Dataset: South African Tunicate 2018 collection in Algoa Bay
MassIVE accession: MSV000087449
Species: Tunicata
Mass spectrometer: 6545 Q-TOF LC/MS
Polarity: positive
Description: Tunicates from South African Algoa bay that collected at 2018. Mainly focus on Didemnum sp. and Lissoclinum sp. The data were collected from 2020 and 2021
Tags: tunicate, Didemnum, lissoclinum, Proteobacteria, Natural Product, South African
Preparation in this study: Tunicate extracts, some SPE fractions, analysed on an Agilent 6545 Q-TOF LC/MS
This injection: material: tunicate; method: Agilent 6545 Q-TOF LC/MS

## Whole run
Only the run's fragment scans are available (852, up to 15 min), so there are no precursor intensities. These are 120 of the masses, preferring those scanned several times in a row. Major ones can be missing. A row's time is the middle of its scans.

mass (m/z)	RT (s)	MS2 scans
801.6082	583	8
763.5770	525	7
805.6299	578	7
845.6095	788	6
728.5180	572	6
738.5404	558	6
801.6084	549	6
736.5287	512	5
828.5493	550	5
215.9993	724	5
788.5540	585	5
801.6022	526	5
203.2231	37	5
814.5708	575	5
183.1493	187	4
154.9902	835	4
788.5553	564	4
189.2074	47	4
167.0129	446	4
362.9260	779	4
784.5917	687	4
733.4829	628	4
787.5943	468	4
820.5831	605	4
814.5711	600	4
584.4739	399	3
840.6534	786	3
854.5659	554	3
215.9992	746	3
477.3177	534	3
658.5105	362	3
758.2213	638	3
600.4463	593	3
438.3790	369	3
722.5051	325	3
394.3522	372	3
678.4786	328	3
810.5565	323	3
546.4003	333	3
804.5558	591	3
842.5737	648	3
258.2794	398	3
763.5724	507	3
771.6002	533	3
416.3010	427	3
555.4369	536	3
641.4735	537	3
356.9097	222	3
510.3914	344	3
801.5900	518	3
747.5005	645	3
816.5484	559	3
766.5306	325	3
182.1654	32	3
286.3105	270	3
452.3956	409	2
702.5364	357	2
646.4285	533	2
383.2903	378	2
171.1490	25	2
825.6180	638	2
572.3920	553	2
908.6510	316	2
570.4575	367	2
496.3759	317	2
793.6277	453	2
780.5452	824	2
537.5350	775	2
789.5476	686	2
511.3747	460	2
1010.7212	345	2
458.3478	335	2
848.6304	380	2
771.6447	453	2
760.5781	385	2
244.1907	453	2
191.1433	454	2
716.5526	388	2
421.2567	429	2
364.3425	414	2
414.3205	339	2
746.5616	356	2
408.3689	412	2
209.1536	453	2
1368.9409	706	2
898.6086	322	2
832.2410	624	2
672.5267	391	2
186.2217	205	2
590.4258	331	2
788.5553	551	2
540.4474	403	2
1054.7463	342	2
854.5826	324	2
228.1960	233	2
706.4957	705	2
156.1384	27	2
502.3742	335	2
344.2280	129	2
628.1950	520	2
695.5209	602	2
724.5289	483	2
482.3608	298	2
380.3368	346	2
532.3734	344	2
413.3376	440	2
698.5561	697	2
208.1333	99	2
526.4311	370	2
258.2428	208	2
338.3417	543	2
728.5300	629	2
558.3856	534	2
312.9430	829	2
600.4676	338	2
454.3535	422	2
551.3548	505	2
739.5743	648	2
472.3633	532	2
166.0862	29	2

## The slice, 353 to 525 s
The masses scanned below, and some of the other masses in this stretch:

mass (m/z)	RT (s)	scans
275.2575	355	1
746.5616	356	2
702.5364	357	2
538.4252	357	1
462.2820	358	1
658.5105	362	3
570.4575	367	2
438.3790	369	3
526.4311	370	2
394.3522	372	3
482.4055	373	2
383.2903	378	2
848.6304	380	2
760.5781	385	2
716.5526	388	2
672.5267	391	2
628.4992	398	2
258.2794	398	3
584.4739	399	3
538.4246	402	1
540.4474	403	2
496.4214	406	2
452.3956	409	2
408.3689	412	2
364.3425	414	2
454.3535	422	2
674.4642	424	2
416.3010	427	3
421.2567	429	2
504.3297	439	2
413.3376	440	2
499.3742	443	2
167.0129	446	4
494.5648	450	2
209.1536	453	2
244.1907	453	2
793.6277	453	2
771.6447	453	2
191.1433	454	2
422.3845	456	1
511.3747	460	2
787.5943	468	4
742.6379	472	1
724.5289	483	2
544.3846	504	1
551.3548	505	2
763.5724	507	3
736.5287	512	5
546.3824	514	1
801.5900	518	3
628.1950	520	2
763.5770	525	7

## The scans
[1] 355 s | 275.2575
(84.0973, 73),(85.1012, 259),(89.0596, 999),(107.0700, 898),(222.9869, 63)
Likely 2-(2-dodecoxyethoxy)ethanol, CCCCCCCCCCCCOCCOCCO or a close isomer (C16H34O3, [M+H]+). (p = 0.76). Likely class: Organooxygen compounds.
Peaks: 107.0700 = C4H11O3+ loss of C12H24 | 85.1012 = C6H13+ loss of C10H22O3

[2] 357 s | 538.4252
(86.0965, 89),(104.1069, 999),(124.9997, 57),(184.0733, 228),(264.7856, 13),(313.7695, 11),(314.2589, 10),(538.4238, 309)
C28H61NO6P+; most likely C28H60NO6P as [M+H]+. No structure assigned. (p = 0.87). Likely class: Glycerophospholipids.
Peaks: 538.4238 = precursor | 184.0733 = C5H15NO4P+ | 124.9997 = C2H6O4P+ | 104.1069 = C5H14NO+ | 86.0965 = C5H12N+

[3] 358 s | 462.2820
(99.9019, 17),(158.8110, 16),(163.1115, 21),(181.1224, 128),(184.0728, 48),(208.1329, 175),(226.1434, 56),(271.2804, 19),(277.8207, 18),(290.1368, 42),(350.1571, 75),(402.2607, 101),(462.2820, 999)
Best ion formula, uncertain: C24H41NNaO6+. (p = 0.62).
Peaks: 462.2820 = precursor | 402.2607 = C22H37NNaO4+ loss of C2H4O2 | 350.1571 = C16H25NNaO6+ loss of C8H16 | 290.1368 = C14H21NNaO4+ loss of C10H20O2 | 226.1434 = C12H20NO3+ | 208.1329 = C12H18NO2+ | 181.1224 = C11H17O2+ | 163.1115 = C11H15O+

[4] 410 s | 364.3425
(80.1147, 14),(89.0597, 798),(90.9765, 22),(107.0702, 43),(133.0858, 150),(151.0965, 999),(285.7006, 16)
[M+NH4]+ of C20H42O4; a weak lead is 2-[2-(2-tetradecoxyethoxy)ethoxy]ethanol, CCCCCCCCCCCCCCOCCOCCOCCO or something close to it. (p = 0.60). Likely class: Organooxygen compounds.
Peaks: 151.0965 = C6H15O4+ | 107.0702 = C4H11O3+

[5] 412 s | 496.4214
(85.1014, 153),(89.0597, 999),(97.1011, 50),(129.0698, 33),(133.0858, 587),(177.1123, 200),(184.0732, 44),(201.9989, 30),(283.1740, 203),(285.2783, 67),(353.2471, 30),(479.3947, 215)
[M+NH4]+ of C26H54O7; a weak lead is 3,6,9,12,15,18-Hexaoxadotriacontan-1-ol, CCCCCCCCCCCCCCOCCOCCOCCOCCOCCOCCO or something close to it. (p = 0.59). Likely class: Organooxygen compounds.
Peaks: 479.3947 = C26H55O7+ loss of NH3 | 283.1740 = C12H27O7+ | 97.1011 = C7H13+ | 85.1014 = C6H13+

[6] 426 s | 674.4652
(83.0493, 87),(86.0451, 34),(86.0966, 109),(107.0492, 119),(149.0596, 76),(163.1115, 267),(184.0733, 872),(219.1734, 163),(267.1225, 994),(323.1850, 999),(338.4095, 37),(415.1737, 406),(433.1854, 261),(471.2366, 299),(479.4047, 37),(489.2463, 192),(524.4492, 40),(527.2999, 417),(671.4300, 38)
Fragments with one fitting formula: 163.1115 C11H15O+, 107.0492 C7H7O+, 86.0966 C5H12N+, 83.0493 C5H7O+. Ranked ion formulas (unconfirmed): C39H64NO8+ 0.15. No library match.

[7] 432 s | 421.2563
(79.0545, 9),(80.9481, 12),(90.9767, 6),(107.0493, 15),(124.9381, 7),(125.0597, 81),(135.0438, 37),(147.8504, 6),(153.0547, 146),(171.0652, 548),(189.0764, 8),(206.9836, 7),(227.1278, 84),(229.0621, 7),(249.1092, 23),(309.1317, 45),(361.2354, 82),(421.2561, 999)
C22H38NaO6+; most likely C22H38O6 as [M+Na]+. No structure assigned. (p = 0.77).
Peaks: 421.2561 = precursor | 361.2354 = C20H34NaO4+ loss of C2H4O2 | 309.1317 = C14H22NaO6+ loss of C8H16 | 249.1092 = C12H18NaO4+ loss of C10H20O2 | 227.1278 = C12H19O4+ loss of C10H19NaO2 | 171.0652 = C8H11O4+ | 153.0547 = C8H9O3+ | 135.0438 = C8H7O2+ | 125.0597 = C7H9O2+

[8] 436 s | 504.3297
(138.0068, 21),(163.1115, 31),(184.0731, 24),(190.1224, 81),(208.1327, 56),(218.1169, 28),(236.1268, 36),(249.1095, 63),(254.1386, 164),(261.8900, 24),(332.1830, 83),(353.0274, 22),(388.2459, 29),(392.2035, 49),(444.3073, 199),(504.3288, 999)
Best ion formula, uncertain: C27H47NNaO6+. (p = 0.61).
Peaks: 504.3288 = precursor | 444.3073 = C25H43NNaO4+ loss of C2H4O2 | 392.2035 = C19H31NNaO6+ loss of C8H16 | 388.2459 = C21H35NNaO4+ loss of C6H12O2 | 332.1830 = C17H27NNaO4+ loss of C10H20O2 | 254.1386 = C13H20NO4+ | 249.1095 = C12H18NaO4+ | 218.1169 = C13H16NO2+ | 208.1327 = C12H18NO2+ | 190.1224 = C12H16NO+ | 163.1115 = C11H15O+

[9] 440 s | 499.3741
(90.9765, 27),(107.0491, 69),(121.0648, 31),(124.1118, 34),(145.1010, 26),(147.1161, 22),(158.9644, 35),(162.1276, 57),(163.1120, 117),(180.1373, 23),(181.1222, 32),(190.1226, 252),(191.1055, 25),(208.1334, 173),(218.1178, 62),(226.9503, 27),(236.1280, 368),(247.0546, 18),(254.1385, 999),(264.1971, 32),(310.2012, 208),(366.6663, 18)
Best ion formula, uncertain: C27H51N2O6+. (p = 0.61).
Peaks: 310.2012 = C17H28NO4+ loss of C10H23NO2 | 254.1385 = C13H20NO4+ | 236.1280 = C13H18NO3+ | 218.1178 = C13H16NO2+ | 208.1334 = C12H18NO2+ | 190.1226 = C12H16NO+ | 163.1120 = C11H15O+ | 162.1276 = C11H16N+ | 107.0491 = C7H7O+

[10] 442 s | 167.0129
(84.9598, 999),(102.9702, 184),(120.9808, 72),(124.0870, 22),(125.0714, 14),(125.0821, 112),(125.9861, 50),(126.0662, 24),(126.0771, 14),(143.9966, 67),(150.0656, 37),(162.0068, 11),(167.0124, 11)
Reads as inorganic or metal-containing ion. (p = 0.80)

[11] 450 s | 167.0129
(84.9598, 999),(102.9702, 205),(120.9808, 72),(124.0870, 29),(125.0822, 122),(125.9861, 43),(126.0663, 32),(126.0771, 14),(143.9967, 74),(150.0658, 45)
Reads as inorganic or metal-containing ion. (p = 0.80)

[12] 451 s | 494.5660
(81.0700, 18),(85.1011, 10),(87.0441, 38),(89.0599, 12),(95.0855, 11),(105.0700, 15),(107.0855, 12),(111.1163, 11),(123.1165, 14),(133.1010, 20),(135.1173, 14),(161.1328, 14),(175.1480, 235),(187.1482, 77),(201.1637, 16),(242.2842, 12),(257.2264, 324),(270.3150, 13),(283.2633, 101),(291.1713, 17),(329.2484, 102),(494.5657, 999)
Fragments with one fitting formula: 133.1010 C10H13+, 87.0441 C4H7O2+, 81.0700 C6H9+. Formula: undetermined. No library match.

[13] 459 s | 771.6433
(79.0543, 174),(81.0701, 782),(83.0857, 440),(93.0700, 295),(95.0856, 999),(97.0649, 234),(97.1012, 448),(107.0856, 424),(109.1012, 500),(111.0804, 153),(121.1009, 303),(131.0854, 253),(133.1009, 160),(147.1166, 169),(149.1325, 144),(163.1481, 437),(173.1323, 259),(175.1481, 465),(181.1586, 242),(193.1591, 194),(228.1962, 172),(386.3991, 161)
Fragments with one fitting formula: 173.1323 C13H17+, 163.1481 C12H19+, 149.1325 C11H17+, 147.1166 C11H15+, 133.1009 C10H13+, 131.0854 C10H11+, 121.1009 C9H13+, 111.0804 C7H11O+, 109.1012 C8H13+, 107.0856 C8H11+, 97.1012 C7H13+, 97.0649 C6H9O+, 95.0856 C7H11+, 93.0700 C7H9+, 83.0857 C6H11+, 81.0701 C6H9+, 79.0543 C6H7+. Formula: undetermined. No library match.

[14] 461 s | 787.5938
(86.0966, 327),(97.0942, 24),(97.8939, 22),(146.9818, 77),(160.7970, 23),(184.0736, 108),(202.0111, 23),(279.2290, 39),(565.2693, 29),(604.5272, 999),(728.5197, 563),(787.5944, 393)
Neutral losses: C3H9N to 728.5197. Fragments with one fitting formula: 86.0966 C5H12N+. Formula: undetermined. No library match.

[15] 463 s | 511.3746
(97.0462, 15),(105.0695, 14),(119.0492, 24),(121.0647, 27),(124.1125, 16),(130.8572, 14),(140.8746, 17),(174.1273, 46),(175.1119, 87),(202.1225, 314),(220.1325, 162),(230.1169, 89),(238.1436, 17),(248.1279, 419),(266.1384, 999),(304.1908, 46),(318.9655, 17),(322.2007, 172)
Ranked ion formulas (unconfirmed): C28H51N2O6+ 0.78. Assuming C28H51N2O6+: peaks explained: 322.2007 C18H28NO4+, 266.1384 C14H20NO4+, 248.1279 C14H18NO3+, 230.1169 C14H16NO2+, 220.1325 C13H18NO2+, 202.1225 C13H16NO+, 175.1119 C12H15O+, 174.1273 C12H16N+. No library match.

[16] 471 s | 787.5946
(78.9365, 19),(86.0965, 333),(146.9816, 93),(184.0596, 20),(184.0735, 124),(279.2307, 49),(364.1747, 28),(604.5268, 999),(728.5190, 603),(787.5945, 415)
Neutral losses: C3H9N to 728.5190. Fragments with one fitting formula: 86.0965 C5H12N+. Formula: undetermined. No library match.

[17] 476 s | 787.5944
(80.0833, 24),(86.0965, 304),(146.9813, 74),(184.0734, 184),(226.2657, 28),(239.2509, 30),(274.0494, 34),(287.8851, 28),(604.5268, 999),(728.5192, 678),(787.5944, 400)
Neutral losses: C3H9N to 728.5192. Fragments with one fitting formula: 86.0965 C5H12N+. Formula: undetermined. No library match.

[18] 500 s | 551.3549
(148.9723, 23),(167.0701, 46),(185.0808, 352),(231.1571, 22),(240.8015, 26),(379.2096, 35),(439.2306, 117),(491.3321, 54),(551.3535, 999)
C29H52NaO8+; most likely C29H52O8 as [M+Na]+. No structure assigned. (p = 0.79).
Peaks: 551.3535 = precursor | 491.3321 = C27H48NaO6+ loss of C2H4O2 | 439.2306 = C21H36NaO8+ loss of C8H16 | 379.2096 = C19H32NaO6+ loss of C10H20O2 | 185.0808 = C9H13O4+ | 167.0701 = C9H11O3+

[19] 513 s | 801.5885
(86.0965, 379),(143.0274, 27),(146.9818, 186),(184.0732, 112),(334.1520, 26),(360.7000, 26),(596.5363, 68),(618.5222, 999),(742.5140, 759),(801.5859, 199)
Neutral losses: C3H9N to 742.5140. Fragments with one fitting formula: 86.0965 C5H12N+. Formula: undetermined. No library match.

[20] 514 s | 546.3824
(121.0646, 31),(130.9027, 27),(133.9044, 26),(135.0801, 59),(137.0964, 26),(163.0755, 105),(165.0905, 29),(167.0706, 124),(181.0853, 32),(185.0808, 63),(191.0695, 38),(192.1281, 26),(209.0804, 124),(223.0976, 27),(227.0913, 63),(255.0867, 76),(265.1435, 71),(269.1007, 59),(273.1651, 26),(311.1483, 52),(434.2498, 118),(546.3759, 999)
Fragments with one fitting formula: 167.0706 C9H11O3+, 137.0964 C9H13O+, 135.0801 C9H11O+, 121.0646 C8H9O+. Formula: undetermined. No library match.

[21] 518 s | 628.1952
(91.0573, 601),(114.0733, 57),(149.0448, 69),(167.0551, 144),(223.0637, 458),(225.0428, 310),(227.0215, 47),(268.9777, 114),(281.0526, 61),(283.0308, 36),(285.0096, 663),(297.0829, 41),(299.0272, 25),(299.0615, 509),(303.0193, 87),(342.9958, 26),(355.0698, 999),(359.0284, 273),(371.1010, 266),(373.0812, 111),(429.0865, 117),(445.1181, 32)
Reads as siloxane background ion. (p = 0.95)

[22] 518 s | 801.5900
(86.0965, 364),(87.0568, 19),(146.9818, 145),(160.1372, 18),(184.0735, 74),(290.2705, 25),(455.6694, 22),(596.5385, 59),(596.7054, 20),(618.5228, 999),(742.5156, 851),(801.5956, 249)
Neutral losses: C3H9N to 742.5156. Fragments with one fitting formula: 86.0965 C5H12N+. Formula: undetermined. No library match.

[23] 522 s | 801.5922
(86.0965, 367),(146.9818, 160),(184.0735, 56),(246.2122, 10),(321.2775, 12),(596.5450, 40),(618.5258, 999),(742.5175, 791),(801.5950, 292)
Neutral losses: C3H9N to 742.5175. Fragments with one fitting formula: 86.0965 C5H12N+. Formula: undetermined. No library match.

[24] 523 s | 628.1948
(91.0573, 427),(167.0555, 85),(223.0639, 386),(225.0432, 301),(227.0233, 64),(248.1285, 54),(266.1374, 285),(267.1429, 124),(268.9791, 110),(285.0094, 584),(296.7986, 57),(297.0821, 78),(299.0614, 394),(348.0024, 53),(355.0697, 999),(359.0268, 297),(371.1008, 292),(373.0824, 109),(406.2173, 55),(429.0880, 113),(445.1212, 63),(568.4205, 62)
Reads as siloxane background ion. (p = 0.95)

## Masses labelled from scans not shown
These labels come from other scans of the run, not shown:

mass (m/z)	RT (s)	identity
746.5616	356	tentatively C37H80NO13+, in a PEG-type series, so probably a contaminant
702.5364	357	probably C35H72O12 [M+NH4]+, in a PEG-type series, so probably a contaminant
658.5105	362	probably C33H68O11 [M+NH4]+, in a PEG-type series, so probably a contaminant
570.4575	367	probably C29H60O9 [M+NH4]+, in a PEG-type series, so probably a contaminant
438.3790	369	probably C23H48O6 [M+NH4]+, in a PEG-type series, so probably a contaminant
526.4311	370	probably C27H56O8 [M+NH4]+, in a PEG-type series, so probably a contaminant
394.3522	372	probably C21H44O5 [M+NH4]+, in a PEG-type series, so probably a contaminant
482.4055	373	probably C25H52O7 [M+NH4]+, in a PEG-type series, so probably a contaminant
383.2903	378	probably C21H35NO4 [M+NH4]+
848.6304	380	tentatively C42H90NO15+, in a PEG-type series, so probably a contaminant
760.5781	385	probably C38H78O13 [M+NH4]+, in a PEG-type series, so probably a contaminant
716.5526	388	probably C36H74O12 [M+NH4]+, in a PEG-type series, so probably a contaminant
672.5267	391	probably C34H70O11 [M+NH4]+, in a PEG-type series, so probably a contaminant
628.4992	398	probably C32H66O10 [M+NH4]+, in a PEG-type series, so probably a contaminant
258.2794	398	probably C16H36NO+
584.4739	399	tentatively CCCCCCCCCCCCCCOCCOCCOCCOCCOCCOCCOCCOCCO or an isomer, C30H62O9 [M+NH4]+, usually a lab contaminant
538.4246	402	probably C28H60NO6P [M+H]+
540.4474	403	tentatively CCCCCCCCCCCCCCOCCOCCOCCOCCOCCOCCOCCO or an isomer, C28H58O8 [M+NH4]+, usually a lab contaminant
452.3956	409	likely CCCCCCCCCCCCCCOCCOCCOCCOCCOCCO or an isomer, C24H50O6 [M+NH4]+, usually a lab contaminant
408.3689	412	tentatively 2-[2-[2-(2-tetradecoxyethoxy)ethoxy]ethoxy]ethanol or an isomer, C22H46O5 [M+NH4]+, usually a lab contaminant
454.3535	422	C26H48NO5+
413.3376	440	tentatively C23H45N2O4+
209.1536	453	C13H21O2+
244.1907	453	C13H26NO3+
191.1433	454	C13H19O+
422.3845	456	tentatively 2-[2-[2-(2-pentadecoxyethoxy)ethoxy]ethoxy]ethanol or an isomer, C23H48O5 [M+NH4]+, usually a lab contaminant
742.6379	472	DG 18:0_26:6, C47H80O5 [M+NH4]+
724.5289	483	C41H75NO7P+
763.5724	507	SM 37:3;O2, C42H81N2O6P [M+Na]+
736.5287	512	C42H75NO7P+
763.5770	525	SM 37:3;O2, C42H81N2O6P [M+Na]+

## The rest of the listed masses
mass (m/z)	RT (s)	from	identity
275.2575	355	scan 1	likely 2-(2-dodecoxyethoxy)ethanol or an isomer, C16H34O3 [M+H]+, usually a lab contaminant
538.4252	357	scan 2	probably C28H60NO6P [M+H]+
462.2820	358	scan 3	tentatively C24H41NNaO6+
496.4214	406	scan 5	tentatively 3,6,9,12,15,18-Hexaoxadotriacontan-1-ol or an isomer, C26H54O7 [M+NH4]+, usually a lab contaminant
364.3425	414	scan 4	tentatively 2-[2-(2-tetradecoxyethoxy)ethoxy]ethanol or an isomer, C20H42O4 [M+NH4]+, usually a lab contaminant
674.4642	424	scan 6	unassigned
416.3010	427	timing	probably [M+NH4]+ of the molecule that gives 421.2567 (C22H38O6)
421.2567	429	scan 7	probably C22H38O6 [M+Na]+
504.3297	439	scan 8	tentatively C27H47NNaO6+
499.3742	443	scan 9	tentatively C27H51N2O6+
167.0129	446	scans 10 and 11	probably an inorganic or metal-containing ion
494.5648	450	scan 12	unassigned
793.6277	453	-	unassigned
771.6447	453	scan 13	unassigned
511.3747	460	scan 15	unassigned
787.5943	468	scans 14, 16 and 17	unassigned
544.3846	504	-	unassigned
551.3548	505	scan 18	probably C29H52O8 [M+Na]+
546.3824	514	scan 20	unassigned
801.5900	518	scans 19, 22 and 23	unassigned
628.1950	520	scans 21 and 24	probably a siloxane background ion

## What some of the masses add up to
- At 429 s, 2 masses probably come from one molecule, C22H38O6: 421.2567 [M+Na]+ and 416.3010 [M+NH4]+.